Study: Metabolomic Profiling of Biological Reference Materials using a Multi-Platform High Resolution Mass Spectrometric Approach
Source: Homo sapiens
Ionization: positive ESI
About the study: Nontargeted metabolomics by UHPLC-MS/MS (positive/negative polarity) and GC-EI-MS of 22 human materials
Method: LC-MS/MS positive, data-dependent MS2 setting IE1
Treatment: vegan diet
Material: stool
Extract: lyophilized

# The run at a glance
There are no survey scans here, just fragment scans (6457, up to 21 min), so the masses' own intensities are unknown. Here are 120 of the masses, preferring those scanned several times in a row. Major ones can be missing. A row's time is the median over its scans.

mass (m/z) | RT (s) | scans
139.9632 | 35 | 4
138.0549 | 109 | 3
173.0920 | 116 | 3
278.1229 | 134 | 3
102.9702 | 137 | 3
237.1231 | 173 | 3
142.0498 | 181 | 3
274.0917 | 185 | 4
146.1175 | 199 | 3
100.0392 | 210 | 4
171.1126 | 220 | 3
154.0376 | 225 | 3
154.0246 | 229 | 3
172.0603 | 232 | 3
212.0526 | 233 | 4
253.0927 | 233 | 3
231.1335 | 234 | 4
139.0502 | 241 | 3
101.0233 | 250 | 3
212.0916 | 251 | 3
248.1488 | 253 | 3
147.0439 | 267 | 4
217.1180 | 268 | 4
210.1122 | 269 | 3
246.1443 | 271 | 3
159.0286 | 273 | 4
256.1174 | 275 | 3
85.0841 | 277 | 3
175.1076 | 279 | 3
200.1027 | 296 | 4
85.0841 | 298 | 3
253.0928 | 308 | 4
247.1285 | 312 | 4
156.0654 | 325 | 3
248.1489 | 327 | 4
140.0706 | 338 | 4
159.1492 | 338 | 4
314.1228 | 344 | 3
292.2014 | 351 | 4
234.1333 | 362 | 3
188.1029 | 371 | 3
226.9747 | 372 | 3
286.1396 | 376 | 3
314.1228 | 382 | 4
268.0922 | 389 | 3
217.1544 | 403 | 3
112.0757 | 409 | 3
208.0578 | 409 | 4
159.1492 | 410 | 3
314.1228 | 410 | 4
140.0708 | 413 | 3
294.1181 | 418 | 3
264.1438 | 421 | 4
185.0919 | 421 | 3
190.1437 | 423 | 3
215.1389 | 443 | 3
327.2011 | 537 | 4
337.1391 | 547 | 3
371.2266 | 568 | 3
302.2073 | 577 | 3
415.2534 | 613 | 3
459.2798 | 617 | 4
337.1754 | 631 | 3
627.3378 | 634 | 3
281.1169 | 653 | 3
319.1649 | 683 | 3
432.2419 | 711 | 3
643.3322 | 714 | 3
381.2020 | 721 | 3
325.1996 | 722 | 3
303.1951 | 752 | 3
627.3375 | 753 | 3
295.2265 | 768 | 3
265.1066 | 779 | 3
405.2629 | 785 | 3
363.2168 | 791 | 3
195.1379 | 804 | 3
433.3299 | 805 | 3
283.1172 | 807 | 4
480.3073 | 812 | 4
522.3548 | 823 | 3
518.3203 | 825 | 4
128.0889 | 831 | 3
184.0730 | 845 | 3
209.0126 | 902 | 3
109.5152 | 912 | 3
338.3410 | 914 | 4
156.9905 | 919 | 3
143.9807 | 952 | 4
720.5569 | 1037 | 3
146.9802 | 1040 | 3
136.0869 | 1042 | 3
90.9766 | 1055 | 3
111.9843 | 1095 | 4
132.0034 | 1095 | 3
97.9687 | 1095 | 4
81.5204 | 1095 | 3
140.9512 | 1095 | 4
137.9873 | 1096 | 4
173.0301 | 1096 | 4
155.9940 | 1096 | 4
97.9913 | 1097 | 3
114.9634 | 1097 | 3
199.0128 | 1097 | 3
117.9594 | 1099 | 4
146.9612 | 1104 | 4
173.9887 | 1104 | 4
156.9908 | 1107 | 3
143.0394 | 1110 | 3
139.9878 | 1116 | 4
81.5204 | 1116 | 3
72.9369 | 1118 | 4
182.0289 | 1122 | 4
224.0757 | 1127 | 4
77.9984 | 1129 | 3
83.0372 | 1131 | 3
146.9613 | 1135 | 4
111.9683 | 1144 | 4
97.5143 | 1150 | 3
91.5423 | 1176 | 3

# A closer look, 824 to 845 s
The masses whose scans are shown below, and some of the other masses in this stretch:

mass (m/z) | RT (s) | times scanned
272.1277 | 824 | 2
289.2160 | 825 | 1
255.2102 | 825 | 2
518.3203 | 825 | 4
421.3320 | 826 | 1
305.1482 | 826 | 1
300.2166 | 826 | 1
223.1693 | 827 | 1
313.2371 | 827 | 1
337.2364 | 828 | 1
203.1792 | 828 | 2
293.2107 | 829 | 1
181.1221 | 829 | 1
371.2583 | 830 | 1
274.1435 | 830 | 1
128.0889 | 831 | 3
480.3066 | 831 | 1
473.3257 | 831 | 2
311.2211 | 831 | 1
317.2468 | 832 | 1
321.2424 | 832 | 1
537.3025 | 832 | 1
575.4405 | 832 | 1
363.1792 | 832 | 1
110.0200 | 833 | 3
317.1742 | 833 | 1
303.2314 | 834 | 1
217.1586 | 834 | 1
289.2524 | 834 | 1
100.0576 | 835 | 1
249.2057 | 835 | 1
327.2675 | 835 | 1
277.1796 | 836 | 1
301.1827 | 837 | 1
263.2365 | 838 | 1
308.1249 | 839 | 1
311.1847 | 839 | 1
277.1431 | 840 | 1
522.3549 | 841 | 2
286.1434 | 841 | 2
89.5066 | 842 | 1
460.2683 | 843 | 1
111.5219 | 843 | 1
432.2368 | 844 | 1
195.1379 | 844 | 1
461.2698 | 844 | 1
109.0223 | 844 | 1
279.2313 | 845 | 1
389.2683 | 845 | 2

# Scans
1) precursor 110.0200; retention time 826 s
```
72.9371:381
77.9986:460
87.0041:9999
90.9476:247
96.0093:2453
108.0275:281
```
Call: Reads as inorganic or metal-containing ion. Confidence 0.92.

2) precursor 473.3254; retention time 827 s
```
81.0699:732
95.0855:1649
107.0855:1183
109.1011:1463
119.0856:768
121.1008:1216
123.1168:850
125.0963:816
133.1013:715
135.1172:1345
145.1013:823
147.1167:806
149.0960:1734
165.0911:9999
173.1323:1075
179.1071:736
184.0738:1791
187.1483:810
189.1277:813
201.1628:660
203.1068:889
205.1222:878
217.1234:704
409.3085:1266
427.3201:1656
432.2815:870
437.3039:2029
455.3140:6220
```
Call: The ion is C29H45O5+. Confidence 0.99.
Annotated peaks:
  455.3140 = C29H43O4+ (loss of H2O)
  437.3039 = C29H41O3+ (loss of 2 H2O)
  427.3201 = C28H43O3+ (loss of CH2O2)
  409.3085 = C28H41O2+ (loss of CH2O2 + H2O)
  205.1222 = C13H17O2+
  203.1068 = C13H15O2+
  201.1628 = C15H21+
  189.1277 = C13H17O+
  187.1483 = C14H19+
  179.1071 = C11H15O2+
  173.1323 = C13H17+
  165.0911 = C10H13O2+
  149.0960 = C10H13O+
  147.1167 = C11H15+
  145.1013 = C11H13+
  135.1172 = C10H15+
  133.1013 = C10H13+
  125.0963 = C8H13O+
  123.1168 = C9H15+
  121.1008 = C9H13+
  119.0856 = C9H11+
  109.1011 = C8H13+
  107.0855 = C8H11+
  95.0855 = C7H11+
  81.0699 = C6H9+

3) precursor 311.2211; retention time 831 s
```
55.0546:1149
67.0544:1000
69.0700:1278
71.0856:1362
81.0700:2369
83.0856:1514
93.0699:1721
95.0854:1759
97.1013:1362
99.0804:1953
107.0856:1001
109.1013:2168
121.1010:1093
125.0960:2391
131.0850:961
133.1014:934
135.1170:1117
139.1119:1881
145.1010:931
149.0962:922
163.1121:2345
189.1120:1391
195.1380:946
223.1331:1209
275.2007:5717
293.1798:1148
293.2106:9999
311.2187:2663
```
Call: The ion is C18H31O4+. Confidence 1.00.
Annotated peaks:
  311.2187 = precursor
  293.2106 = C18H29O3+ (loss of H2O)
  275.2007 = C18H27O2+ (loss of 2 H2O)
  223.1331 = C13H19O3+ (loss of C5H12O)
  195.1380 = C12H19O2+ (loss of C6H12O2)
  189.1120 = C9H17O4+ (loss of C9H14)
  163.1121 = C11H15O+ (loss of C7H16O3)
  149.0962 = C10H13O+ (loss of C8H18O3)
  145.1010 = C11H13+
  139.1119 = C9H15O+ (loss of C9H16O3)
  135.1170 = C10H15+ (loss of C8H16O4)
  133.1014 = C10H13+ (loss of C8H18O4)
  131.0850 = C10H11+
  125.0960 = C8H13O+ (loss of C10H18O3)
  121.1010 = C9H13+ (loss of C9H18O4)
  109.1013 = C8H13+
  107.0856 = C8H11+
  99.0804 = C6H11O+
  97.1013 = C7H13+
  95.0854 = C7H11+
  93.0699 = C7H9+
  83.0856 = C6H11+
  81.0700 = C6H9+
  71.0856 = C5H11+
  69.0700 = C5H9+
  67.0544 = C5H7+
  55.0546 = C4H7+

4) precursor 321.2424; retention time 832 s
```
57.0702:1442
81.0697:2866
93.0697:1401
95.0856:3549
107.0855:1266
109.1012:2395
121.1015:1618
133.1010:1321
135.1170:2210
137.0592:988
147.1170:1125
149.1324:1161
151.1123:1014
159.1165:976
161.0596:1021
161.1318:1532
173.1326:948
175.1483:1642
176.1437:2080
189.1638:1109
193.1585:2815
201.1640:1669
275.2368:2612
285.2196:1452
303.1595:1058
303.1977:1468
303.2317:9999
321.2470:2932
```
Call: Ion C20H33O3+, likely [M+H]+ of C20H32O3; structure open. Confidence 0.72.
Candidates for C20H32O3 [M+H]+, with the chance of each:
  Isocupressic acid, C=C1CCC2C(C)(C(=O)O)CCCC2(C)C1CCC(C)=CCO 5%
  CC1(O)CC23CCC4C(C)(C(=O)O)CCCC4(C)C2CCC1C3 4%
  something else 91%
Annotated peaks:
  303.2317 = C20H31O2+ (loss of H2O)
  275.2368 = C19H31O+ (loss of CH2O2)
  201.1640 = C15H21+ (loss of C5H12O3)
  193.1585 = C13H21O+ (loss of C7H12O2)
  189.1638 = C14H21+ (loss of C6H12O3)
  175.1483 = C13H19+ (loss of C7H14O3)
  173.1326 = C13H17+ (loss of C7H16O3)
  161.1318 = C12H17+ (loss of C8H16O3)
  161.0596 = C10H9O2+
  159.1165 = C12H15+ (loss of C8H18O3)
  151.1123 = C10H15O+ (loss of C10H18O2)
  149.1324 = C11H17+ (loss of C9H16O3)
  147.1170 = C11H15+ (loss of C9H18O3)
  137.0592 = C8H9O2+ (loss of C12H24O)
  135.1170 = C10H15+ (loss of C10H18O3)
  133.1010 = C10H13+ (loss of C10H20O3)
  121.1015 = C9H13+
  109.1012 = C8H13+
  107.0855 = C8H11+
  95.0856 = C7H11+
  93.0697 = C7H9+
  81.0697 = C6H9+
  57.0702 = C4H9+

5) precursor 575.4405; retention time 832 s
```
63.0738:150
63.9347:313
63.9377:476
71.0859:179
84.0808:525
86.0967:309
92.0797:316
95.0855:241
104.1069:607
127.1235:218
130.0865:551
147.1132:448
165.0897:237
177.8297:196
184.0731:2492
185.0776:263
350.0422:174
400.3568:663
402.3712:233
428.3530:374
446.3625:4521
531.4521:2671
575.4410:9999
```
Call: Mass differences fit CO2 to 531.4521. Fragments with one fitting formula: 147.1132 C6H15N2O2+, 130.0865 C6H12NO2+, 104.1069 C5H14NO+, 95.0855 C7H11+, 86.0967 C5H12N+, 84.0808 C5H10N+. No confident formula. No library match.

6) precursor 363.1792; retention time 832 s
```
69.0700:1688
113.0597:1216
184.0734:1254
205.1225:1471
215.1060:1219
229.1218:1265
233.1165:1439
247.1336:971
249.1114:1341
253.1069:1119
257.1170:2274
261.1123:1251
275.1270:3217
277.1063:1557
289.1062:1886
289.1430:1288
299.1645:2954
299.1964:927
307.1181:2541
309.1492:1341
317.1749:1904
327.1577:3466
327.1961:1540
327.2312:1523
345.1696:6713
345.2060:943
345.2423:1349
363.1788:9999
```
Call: Ion C20H27O6+, likely [M+H]+ of C20H26O6; structure open. Confidence 0.72.
Candidates for C20H28O7 [M+H-H2O]+, with the chance of each:
  CC(C)=CCC1(O)C(O)=C(C(=O)C(C)C)C(=O)C1(O)C(=O)C=CC(C)(C)O 16%
  something else 84%
Annotated peaks:
  363.1788 = precursor
  345.1696 = C20H25O5+ (loss of H2O)
  317.1749 = C19H25O4+ (loss of CH2O2)
  309.1492 = C20H21O3+ (loss of 3 H2O)
  307.1181 = C16H19O6+ (loss of C4H8)
  299.1645 = C19H23O3+ (loss of CH2O2 + H2O)
  289.1430 = C17H21O4+ (loss of C3H6O2)
  289.1062 = C16H17O5+ (loss of C4H10O)
  277.1063 = C15H17O5+ (loss of C5H10O)
  275.1270 = C16H19O4+ (loss of C4H8O2)
  261.1123 = C15H17O4+ (loss of C5H10O2)
  257.1170 = C16H17O3+ (loss of C4H10O3)
  253.1069 = C13H17O5+ (loss of C7H10O)
  249.1114 = C14H17O4+ (loss of C6H10O2)
  247.1336 = C15H19O3+ (loss of C5H8O3)
  233.1165 = C14H17O3+ (loss of C6H10O3)
  229.1218 = C15H17O2+ (loss of C5H10O4)
  215.1060 = C14H15O2+ (loss of C6H12O4)
  205.1225 = C13H17O2+ (loss of C7H10O4)
  113.0597 = C6H9O2+
  69.0700 = C5H9+

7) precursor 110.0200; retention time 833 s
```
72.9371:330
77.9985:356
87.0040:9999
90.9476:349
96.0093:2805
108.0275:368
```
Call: Reads as inorganic or metal-containing ion. Confidence 0.92.

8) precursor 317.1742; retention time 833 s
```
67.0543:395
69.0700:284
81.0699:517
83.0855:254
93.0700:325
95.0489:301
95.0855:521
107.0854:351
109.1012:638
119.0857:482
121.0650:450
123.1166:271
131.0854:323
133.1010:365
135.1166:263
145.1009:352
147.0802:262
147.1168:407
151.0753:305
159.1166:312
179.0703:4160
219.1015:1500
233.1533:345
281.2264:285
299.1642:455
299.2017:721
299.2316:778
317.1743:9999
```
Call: The ion is C19H25O4+. Confidence 0.98.
Annotated peaks:
  317.1743 = precursor
  299.1642 = C19H23O3+ (loss of H2O)
  233.1533 = C15H21O2+ (loss of C4H4O2)
  219.1015 = C13H15O3+ (loss of C6H10O)
  179.0703 = C10H11O3+ (loss of C9H14O)
  159.1166 = C12H15+ (loss of C7H10O4)
  151.0753 = C9H11O2+ (loss of C10H14O2)
  147.1168 = C11H15+ (loss of C8H10O4)
  147.0802 = C10H11O+ (loss of C9H14O3)
  145.1009 = C11H13+ (loss of C8H12O4)
  135.1166 = C10H15+ (loss of C9H10O4)
  133.1010 = C10H13+ (loss of C9H12O4)
  131.0854 = C10H11+ (loss of C9H14O4)
  123.1166 = C9H15+ (loss of C10H10O4)
  121.0650 = C8H9O+ (loss of C11H16O3)
  119.0857 = C9H11+ (loss of C10H14O4)
  109.1012 = C8H13+
  107.0854 = C8H11+
  95.0855 = C7H11+
  95.0489 = C6H7O+
  93.0700 = C7H9+
  83.0855 = C6H11+
  81.0699 = C6H9+
  69.0700 = C5H9+
  67.0543 = C5H7+

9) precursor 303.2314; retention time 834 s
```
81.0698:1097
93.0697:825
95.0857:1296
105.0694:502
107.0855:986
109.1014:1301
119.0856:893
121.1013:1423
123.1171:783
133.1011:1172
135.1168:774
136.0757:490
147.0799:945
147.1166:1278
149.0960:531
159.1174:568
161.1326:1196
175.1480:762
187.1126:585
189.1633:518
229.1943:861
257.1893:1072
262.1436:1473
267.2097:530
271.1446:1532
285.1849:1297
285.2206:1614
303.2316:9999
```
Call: Elutes with scan 4, and the two masses fit one molecule, C20H32O3, as [M+H]+ there and [M+H-H2O]+ here. So this ion is probably C20H31O2+.
Annotated peaks:
  303.2316 = precursor
  285.2206 = C20H29O+ (loss of H2O)
  267.2097 = C20H27+ (loss of 2 H2O)
  257.1893 = C18H25O+ (loss of C2H6O)
  229.1943 = C17H25+ (loss of C3H6O2)
  189.1633 = C14H21+ (loss of C6H10O2)
  187.1126 = C13H15O+ (loss of C7H16O)
  175.1480 = C13H19+ (loss of C7H12O2)
  161.1326 = C12H17+ (loss of C8H14O2)
  159.1174 = C12H15+ (loss of C8H16O2)
  149.0960 = C10H13O+ (loss of C10H18O)
  147.1166 = C11H15+ (loss of C9H16O2)
  147.0799 = C10H11O+ (loss of C10H20O)
  135.1168 = C10H15+ (loss of C10H16O2)
  133.1011 = C10H13+ (loss of C10H18O2)
  123.1171 = C9H15+ (loss of C11H16O2)
  121.1013 = C9H13+ (loss of C11H18O2)
  119.0856 = C9H11+ (loss of C11H20O2)
  109.1014 = C8H13+ (loss of C12H18O2)
  107.0855 = C8H11+ (loss of C12H20O2)
  105.0694 = C8H9+ (loss of C12H22O2)
  95.0857 = C7H11+
  93.0697 = C7H9+
  81.0698 = C6H9+

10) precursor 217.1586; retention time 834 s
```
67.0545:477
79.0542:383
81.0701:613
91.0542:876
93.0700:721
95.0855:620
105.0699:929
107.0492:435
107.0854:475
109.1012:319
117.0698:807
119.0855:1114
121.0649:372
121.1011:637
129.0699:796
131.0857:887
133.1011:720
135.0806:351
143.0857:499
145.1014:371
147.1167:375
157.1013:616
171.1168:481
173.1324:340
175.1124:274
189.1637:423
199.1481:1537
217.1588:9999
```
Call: The ion is C15H21O+. Confidence 1.00.
Annotated peaks:
  217.1588 = precursor
  199.1481 = C15H19+ (loss of H2O)
  189.1637 = C14H21+ (loss of CO)
  175.1124 = C12H15O+ (loss of C3H6)
  173.1324 = C13H17+ (loss of C2H4O)
  171.1168 = C13H15+ (loss of C2H6O)
  157.1013 = C12H13+ (loss of C3H8O)
  147.1167 = C11H15+ (loss of C4H6O)
  145.1014 = C11H13+ (loss of C4H8O)
  143.0857 = C11H11+ (loss of C4H10O)
  135.0806 = C9H11O+ (loss of C6H10)
  133.1011 = C10H13+ (loss of C5H8O)
  131.0857 = C10H11+ (loss of C5H10O)
  129.0699 = C10H9+ (loss of C5H12O)
  121.1011 = C9H13+ (loss of C6H8O)
  121.0649 = C8H9O+ (loss of C7H12)
  119.0855 = C9H11+ (loss of C6H10O)
  117.0698 = C9H9+ (loss of C6H12O)
  109.1012 = C8H13+ (loss of C7H8O)
  107.0854 = C8H11+ (loss of C7H10O)
  107.0492 = C7H7O+ (loss of C8H14)
  105.0699 = C8H9+ (loss of C7H12O)
  95.0855 = C7H11+ (loss of C8H10O)
  93.0700 = C7H9+ (loss of C8H12O)
  91.0542 = C7H7+ (loss of C8H14O)
  81.0701 = C6H9+ (loss of C9H12O)
  79.0542 = C6H7+ (loss of C9H14O)
  67.0545 = C5H7+ (loss of C10H14O)

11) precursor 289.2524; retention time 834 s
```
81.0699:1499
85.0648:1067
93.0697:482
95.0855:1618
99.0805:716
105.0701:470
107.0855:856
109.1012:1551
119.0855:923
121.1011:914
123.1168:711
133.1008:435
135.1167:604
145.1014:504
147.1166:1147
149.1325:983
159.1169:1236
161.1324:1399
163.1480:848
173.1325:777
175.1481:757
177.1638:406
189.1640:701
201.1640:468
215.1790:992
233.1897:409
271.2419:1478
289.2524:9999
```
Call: The ion is C20H33O+. Confidence 1.00.
Annotated peaks:
  289.2524 = precursor
  271.2419 = C20H31+ (loss of H2O)
  233.1897 = C16H25O+ (loss of C4H8)
  215.1790 = C16H23+ (loss of C4H10O)
  201.1640 = C15H21+ (loss of C5H12O)
  189.1640 = C14H21+ (loss of C6H12O)
  177.1638 = C13H21+ (loss of C7H12O)
  175.1481 = C13H19+ (loss of C7H14O)
  173.1325 = C13H17+ (loss of C7H16O)
  163.1480 = C12H19+ (loss of C8H14O)
  161.1324 = C12H17+ (loss of C8H16O)
  159.1169 = C12H15+ (loss of C8H18O)
  149.1325 = C11H17+ (loss of C9H16O)
  147.1166 = C11H15+ (loss of C9H18O)
  145.1014 = C11H13+ (loss of C9H20O)
  135.1167 = C10H15+ (loss of C10H18O)
  133.1008 = C10H13+ (loss of C10H20O)
  123.1168 = C9H15+ (loss of C11H18O)
  121.1011 = C9H13+ (loss of C11H20O)
  119.0855 = C9H11+ (loss of C11H22O)
  109.1012 = C8H13+ (loss of C12H20O)
  107.0855 = C8H11+ (loss of C12H22O)
  105.0701 = C8H9+ (loss of C12H24O)
  99.0805 = C6H11O+ (loss of C14H22)
  95.0855 = C7H11+ (loss of C13H22O)
  93.0697 = C7H9+ (loss of C13H24O)
  85.0648 = C5H9O+
  81.0699 = C6H9+

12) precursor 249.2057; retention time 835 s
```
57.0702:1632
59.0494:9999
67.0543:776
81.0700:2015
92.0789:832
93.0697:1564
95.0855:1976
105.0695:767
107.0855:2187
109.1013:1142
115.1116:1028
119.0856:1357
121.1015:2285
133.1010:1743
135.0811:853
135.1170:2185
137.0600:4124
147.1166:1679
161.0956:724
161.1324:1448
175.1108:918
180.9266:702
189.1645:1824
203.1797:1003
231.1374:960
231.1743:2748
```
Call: Ion C13H29O4+, likely [M+H]+ of C13H28O4; structure open. Confidence 0.97. Class: Organooxygen compounds.
Annotated peaks:
  161.1324 = C12H17+
  147.1166 = C11H15+
  135.1170 = C10H15+
  133.1010 = C10H13+
  121.1015 = C9H13+
  119.0856 = C9H11+
  115.1116 = C7H15O+ (loss of C6H14O3)
  109.1013 = C8H13+
  107.0855 = C8H11+
  105.0695 = C8H9+
  95.0855 = C7H11+
  93.0697 = C7H9+
  81.0700 = C6H9+
  67.0543 = C5H7+
  59.0494 = C3H7O+ (loss of C10H22O3)
  57.0702 = C4H9+ (loss of C9H20O4)

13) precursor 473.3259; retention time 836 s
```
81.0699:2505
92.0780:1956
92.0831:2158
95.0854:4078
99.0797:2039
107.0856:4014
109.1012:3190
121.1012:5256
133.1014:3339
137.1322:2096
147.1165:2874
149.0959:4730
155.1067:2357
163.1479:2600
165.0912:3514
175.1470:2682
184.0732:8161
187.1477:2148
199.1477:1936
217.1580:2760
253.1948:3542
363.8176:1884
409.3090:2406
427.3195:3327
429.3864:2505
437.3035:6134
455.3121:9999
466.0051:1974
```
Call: Mass differences fit CH2O2 to 427.3195, CH2O2 + H2O to 409.3090. Fragments with one fitting formula: 165.0912 C10H13O2+, 163.1479 C12H19+, 155.1067 C9H15O2+, 149.0959 C10H13O+, 147.1165 C11H15+, 137.1322 C10H17+, 133.1014 C10H13+, 121.1012 C9H13+, 109.1012 C8H13+, 107.0856 C8H11+, 95.0854 C7H11+, 81.0699 C6H9+. No confident formula. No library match.

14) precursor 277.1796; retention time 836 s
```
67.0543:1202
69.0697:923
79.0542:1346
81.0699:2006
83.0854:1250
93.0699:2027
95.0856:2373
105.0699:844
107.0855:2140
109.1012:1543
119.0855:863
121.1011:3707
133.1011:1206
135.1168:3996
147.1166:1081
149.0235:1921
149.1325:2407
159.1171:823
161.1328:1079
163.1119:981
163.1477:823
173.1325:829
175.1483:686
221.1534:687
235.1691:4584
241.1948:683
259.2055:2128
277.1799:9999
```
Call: The ion is C17H25O3+. Confidence 0.99.
Annotated peaks:
  277.1799 = precursor
  235.1691 = C15H23O2+ (loss of C2H2O)
  221.1534 = C14H21O2+ (loss of C3H4O)
  175.1483 = C13H19+ (loss of C4H6O3)
  173.1325 = C13H17+ (loss of C4H8O3)
  163.1477 = C12H19+ (loss of C5H6O3)
  163.1119 = C11H15O+ (loss of C6H10O2)
  161.1328 = C12H17+ (loss of C5H8O3)
  159.1171 = C12H15+ (loss of C5H10O3)
  149.1325 = C11H17+ (loss of C6H8O3)
  149.0235 = C8H5O3+ (loss of C9H20)
  147.1166 = C11H15+ (loss of C6H10O3)
  135.1168 = C10H15+ (loss of C7H10O3)
  133.1011 = C10H13+ (loss of C7H12O3)
  121.1011 = C9H13+ (loss of C8H12O3)
  119.0855 = C9H11+ (loss of C8H14O3)
  109.1012 = C8H13+ (loss of C9H12O3)
  107.0855 = C8H11+ (loss of C9H14O3)
  105.0699 = C8H9+ (loss of C9H16O3)
  95.0856 = C7H11+ (loss of C10H14O3)
  93.0699 = C7H9+ (loss of C10H16O3)
  83.0854 = C6H11+ (loss of C11H14O3)
  81.0699 = C6H9+ (loss of C11H16O3)
  79.0542 = C6H7+ (loss of C11H18O3)
  69.0697 = C5H9+
  67.0543 = C5H7+

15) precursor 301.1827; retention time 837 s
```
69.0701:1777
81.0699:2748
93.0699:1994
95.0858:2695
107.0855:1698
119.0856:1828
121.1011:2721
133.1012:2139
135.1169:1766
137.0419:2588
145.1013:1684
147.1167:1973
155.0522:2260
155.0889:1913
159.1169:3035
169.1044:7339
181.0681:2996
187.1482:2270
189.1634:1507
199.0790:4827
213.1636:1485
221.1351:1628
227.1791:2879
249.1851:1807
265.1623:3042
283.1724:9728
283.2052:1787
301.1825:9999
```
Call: Formula only (level 4): ion C16H29O3S+; adduct uncertain.
Annotated peaks:
  301.1825 = precursor
  283.1724 = C16H27O2S+ (loss of H2O)
  265.1623 = C16H25OS+ (loss of 2 H2O)
  249.1851 = C16H25O2+
  221.1351 = C14H21S+
  213.1636 = C16H21+
  199.0790 = C10H15O2S+ (loss of C6H14O)
  189.1634 = C14H21+
  187.1482 = C14H19+
  169.1044 = C10H17S+ (loss of C6H12O3)
  159.1169 = C12H15+
  155.0889 = C9H15S+ (loss of C7H14O3)
  155.0522 = C8H11OS+ (loss of C8H18O2)
  147.1167 = C11H15+
  145.1013 = C11H13+
  137.0419 = C8H9S+
  135.1169 = C10H15+ (loss of C6H14O3S)
  133.1012 = C10H13+
  121.1011 = C9H13+ (loss of C7H16O3S)
  119.0856 = C9H11+
  107.0855 = C8H11+ (loss of C8H18O3S)
  95.0858 = C7H11+
  93.0699 = C7H9+
  81.0699 = C6H9+
  69.0701 = C5H9+

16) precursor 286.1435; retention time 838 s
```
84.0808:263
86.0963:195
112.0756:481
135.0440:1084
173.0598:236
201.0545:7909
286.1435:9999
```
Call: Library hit: Piperine; C17H19NO3; [M+H]+; C1CCCN(C(=O)C=CC=Cc2ccc3c(c2)OCO3)C1. Isomers are not excluded. Class: Alkaloids and derivatives.
Annotated peaks:
  286.1435 = precursor
  201.0545 = C12H9O3+ from *C(=O)C=CC=Cc1ccc2c(c1)OCO2
  173.0598 = C11H9O2+ from *C=CC=Cc1ccc2c(c1)OCO2
  135.0440 = C8H7O2+ (loss of C9H13NO)
  112.0756 = C6H10NO+ from *C(=O)N1CCCCC1
  86.0963 = C5H12N+ from *N1CCCCC1
  84.0808 = C5H10N+ tetrahydropyridinium (piperidine type)

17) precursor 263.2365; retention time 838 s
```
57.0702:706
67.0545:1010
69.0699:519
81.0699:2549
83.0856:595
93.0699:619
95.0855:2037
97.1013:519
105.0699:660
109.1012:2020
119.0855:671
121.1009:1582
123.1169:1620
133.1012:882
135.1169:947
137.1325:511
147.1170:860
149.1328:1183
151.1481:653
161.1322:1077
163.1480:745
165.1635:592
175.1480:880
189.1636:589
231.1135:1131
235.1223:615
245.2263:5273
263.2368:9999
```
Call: The ion is C18H31O+. Confidence 1.00. Class: Fatty Acyls.
Annotated peaks:
  263.2368 = precursor
  245.2263 = C18H29+ (loss of H2O)
  189.1636 = C14H21+ (loss of C4H10O)
  175.1480 = C13H19+ (loss of C5H12O)
  165.1635 = C12H21+ (loss of C6H10O)
  163.1480 = C12H19+ (loss of C6H12O)
  161.1322 = C12H17+ (loss of C6H14O)
  151.1481 = C11H19+ (loss of C7H12O)
  149.1328 = C11H17+ (loss of C7H14O)
  147.1170 = C11H15+ (loss of C7H16O)
  137.1325 = C10H17+ (loss of C8H14O)
  135.1169 = C10H15+ (loss of C8H16O)
  133.1012 = C10H13+ (loss of C8H18O)
  123.1169 = C9H15+ (loss of C9H16O)
  121.1009 = C9H13+ (loss of C9H18O)
  119.0855 = C9H11+ (loss of C9H20O)
  109.1012 = C8H13+ (loss of C10H18O)
  105.0699 = C8H9+ (loss of C10H22O)
  97.1013 = C7H13+ (loss of C11H18O)
  95.0855 = C7H11+ (loss of C11H20O)
  93.0699 = C7H9+ (loss of C11H22O)
  83.0856 = C6H11+ (loss of C12H20O)
  81.0699 = C6H9+ (loss of C12H22O)
  69.0699 = C5H9+ (loss of C13H22O)
  67.0545 = C5H7+ (loss of C13H24O)
  57.0702 = C4H9+

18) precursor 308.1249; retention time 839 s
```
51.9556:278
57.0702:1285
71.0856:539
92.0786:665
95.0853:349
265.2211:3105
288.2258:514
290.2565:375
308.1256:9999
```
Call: Appears at about the same time as scan 16, and together they fit one molecule, C17H19NO3, as [M+H]+ there and [M+Na]+ here. That would make the ion C17H19NNaO3+.

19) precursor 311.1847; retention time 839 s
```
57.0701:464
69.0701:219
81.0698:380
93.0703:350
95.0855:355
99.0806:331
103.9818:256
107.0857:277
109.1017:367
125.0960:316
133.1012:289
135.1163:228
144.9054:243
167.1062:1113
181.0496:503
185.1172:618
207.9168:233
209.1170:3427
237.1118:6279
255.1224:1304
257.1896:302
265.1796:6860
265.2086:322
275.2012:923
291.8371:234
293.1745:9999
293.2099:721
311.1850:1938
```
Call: The ion is C17H27O5+. Confidence 0.94.
Annotated peaks:
  311.1850 = precursor
  293.1745 = C17H25O4+ (loss of H2O)
  265.1796 = C16H25O3+ (loss of CH2O2)
  255.1224 = C13H19O5+ (loss of C4H8)
  237.1118 = C13H17O4+ (loss of C4H10O)
  209.1170 = C12H17O3+ (loss of C5H10O2)
  185.1172 = C10H17O3+ (loss of C7H10O2)
  181.0496 = C9H9O4+ (loss of C8H18O)
  167.1062 = C10H15O2+ (loss of C7H12O3)
  57.0701 = C4H9+

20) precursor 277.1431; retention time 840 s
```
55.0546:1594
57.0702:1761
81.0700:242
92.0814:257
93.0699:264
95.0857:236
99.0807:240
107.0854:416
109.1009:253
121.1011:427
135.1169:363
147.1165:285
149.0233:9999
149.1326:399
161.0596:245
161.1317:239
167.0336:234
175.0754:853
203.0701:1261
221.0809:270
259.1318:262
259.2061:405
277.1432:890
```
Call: The ion is C16H21O4+. Confidence 1.00. Class: Benzene and substituted derivatives.
Annotated peaks:
  277.1432 = precursor
  203.0701 = C12H11O3+ (loss of C4H10O)
  175.0754 = C11H11O2+ (loss of C5H10O2)
  149.0233 = C8H5O3+ (loss of C8H16O)
  121.1011 = C9H13+ (loss of C7H8O4)
  107.0854 = C8H11+ (loss of C8H10O4)
  57.0702 = C4H9+
  55.0546 = C4H7+

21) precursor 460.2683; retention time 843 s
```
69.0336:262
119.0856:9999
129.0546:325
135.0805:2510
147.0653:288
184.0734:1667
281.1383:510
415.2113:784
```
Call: Formula candidates: C26H38NO6+, score 0.82. If C26H38NO6+: fragments: 415.2113 C24H31O6+, 281.1383 C15H21O5+, 135.0805 C9H11O+, 119.0856 C9H11+. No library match.

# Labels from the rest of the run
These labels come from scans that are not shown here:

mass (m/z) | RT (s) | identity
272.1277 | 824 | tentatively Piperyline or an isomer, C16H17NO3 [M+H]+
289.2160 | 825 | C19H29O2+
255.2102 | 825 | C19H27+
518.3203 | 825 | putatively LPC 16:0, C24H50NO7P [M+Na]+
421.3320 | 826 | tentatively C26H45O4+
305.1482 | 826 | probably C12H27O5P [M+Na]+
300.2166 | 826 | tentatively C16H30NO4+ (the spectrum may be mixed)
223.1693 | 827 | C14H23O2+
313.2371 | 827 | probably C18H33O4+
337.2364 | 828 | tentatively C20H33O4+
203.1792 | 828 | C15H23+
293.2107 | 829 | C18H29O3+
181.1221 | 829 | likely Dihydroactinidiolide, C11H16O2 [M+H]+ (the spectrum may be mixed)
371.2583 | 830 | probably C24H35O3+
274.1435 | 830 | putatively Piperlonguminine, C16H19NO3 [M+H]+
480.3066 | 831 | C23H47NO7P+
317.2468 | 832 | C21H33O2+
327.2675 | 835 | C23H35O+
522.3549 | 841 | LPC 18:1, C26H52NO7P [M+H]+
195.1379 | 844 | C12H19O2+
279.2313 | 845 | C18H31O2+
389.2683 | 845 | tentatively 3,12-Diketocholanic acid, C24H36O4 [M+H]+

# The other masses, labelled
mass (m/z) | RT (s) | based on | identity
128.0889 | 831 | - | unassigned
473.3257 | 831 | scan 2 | C29H45O5+
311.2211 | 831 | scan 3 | C18H31O4+
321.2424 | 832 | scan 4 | probably C20H32O3 [M+H]+
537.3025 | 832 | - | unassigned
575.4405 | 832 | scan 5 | unassigned
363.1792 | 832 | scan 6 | probably C20H26O6 [M+H]+
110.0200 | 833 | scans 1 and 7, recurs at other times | probably an inorganic or metal-containing ion (perhaps background, or a peak's tail)
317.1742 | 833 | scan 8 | C19H25O4+
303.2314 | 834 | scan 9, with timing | probably [M+H-H2O]+ of the molecule that gives 321.2424 (C20H32O3)
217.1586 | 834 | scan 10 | C15H21O+
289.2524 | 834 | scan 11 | C20H33O+
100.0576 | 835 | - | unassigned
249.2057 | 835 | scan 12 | probably C13H28O4 [M+H]+
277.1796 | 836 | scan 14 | C17H25O3+
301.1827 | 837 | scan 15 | C16H29O3S+
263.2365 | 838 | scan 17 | C18H31O+
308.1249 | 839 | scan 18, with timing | probably [M+Na]+ of the molecule that gives 286.1434 (putatively Piperine)
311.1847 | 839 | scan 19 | C17H27O5+
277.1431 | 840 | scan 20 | C16H21O4+
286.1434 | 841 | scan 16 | putatively Piperine, C17H19NO3 [M+H]+
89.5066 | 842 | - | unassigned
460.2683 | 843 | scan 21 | unassigned
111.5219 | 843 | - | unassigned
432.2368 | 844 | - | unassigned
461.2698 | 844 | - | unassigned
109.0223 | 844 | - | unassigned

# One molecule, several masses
- At 832 s, 2 masses probably come from one molecule, C20H32O3: 321.2424 [M+H]+ and 303.2314 [M+H-H2O]+.
- At 841 s, 2 masses probably come from one molecule, putatively Piperine (C17H19NO3): 286.1434 [M+H]+ and 308.1249 [M+Na]+.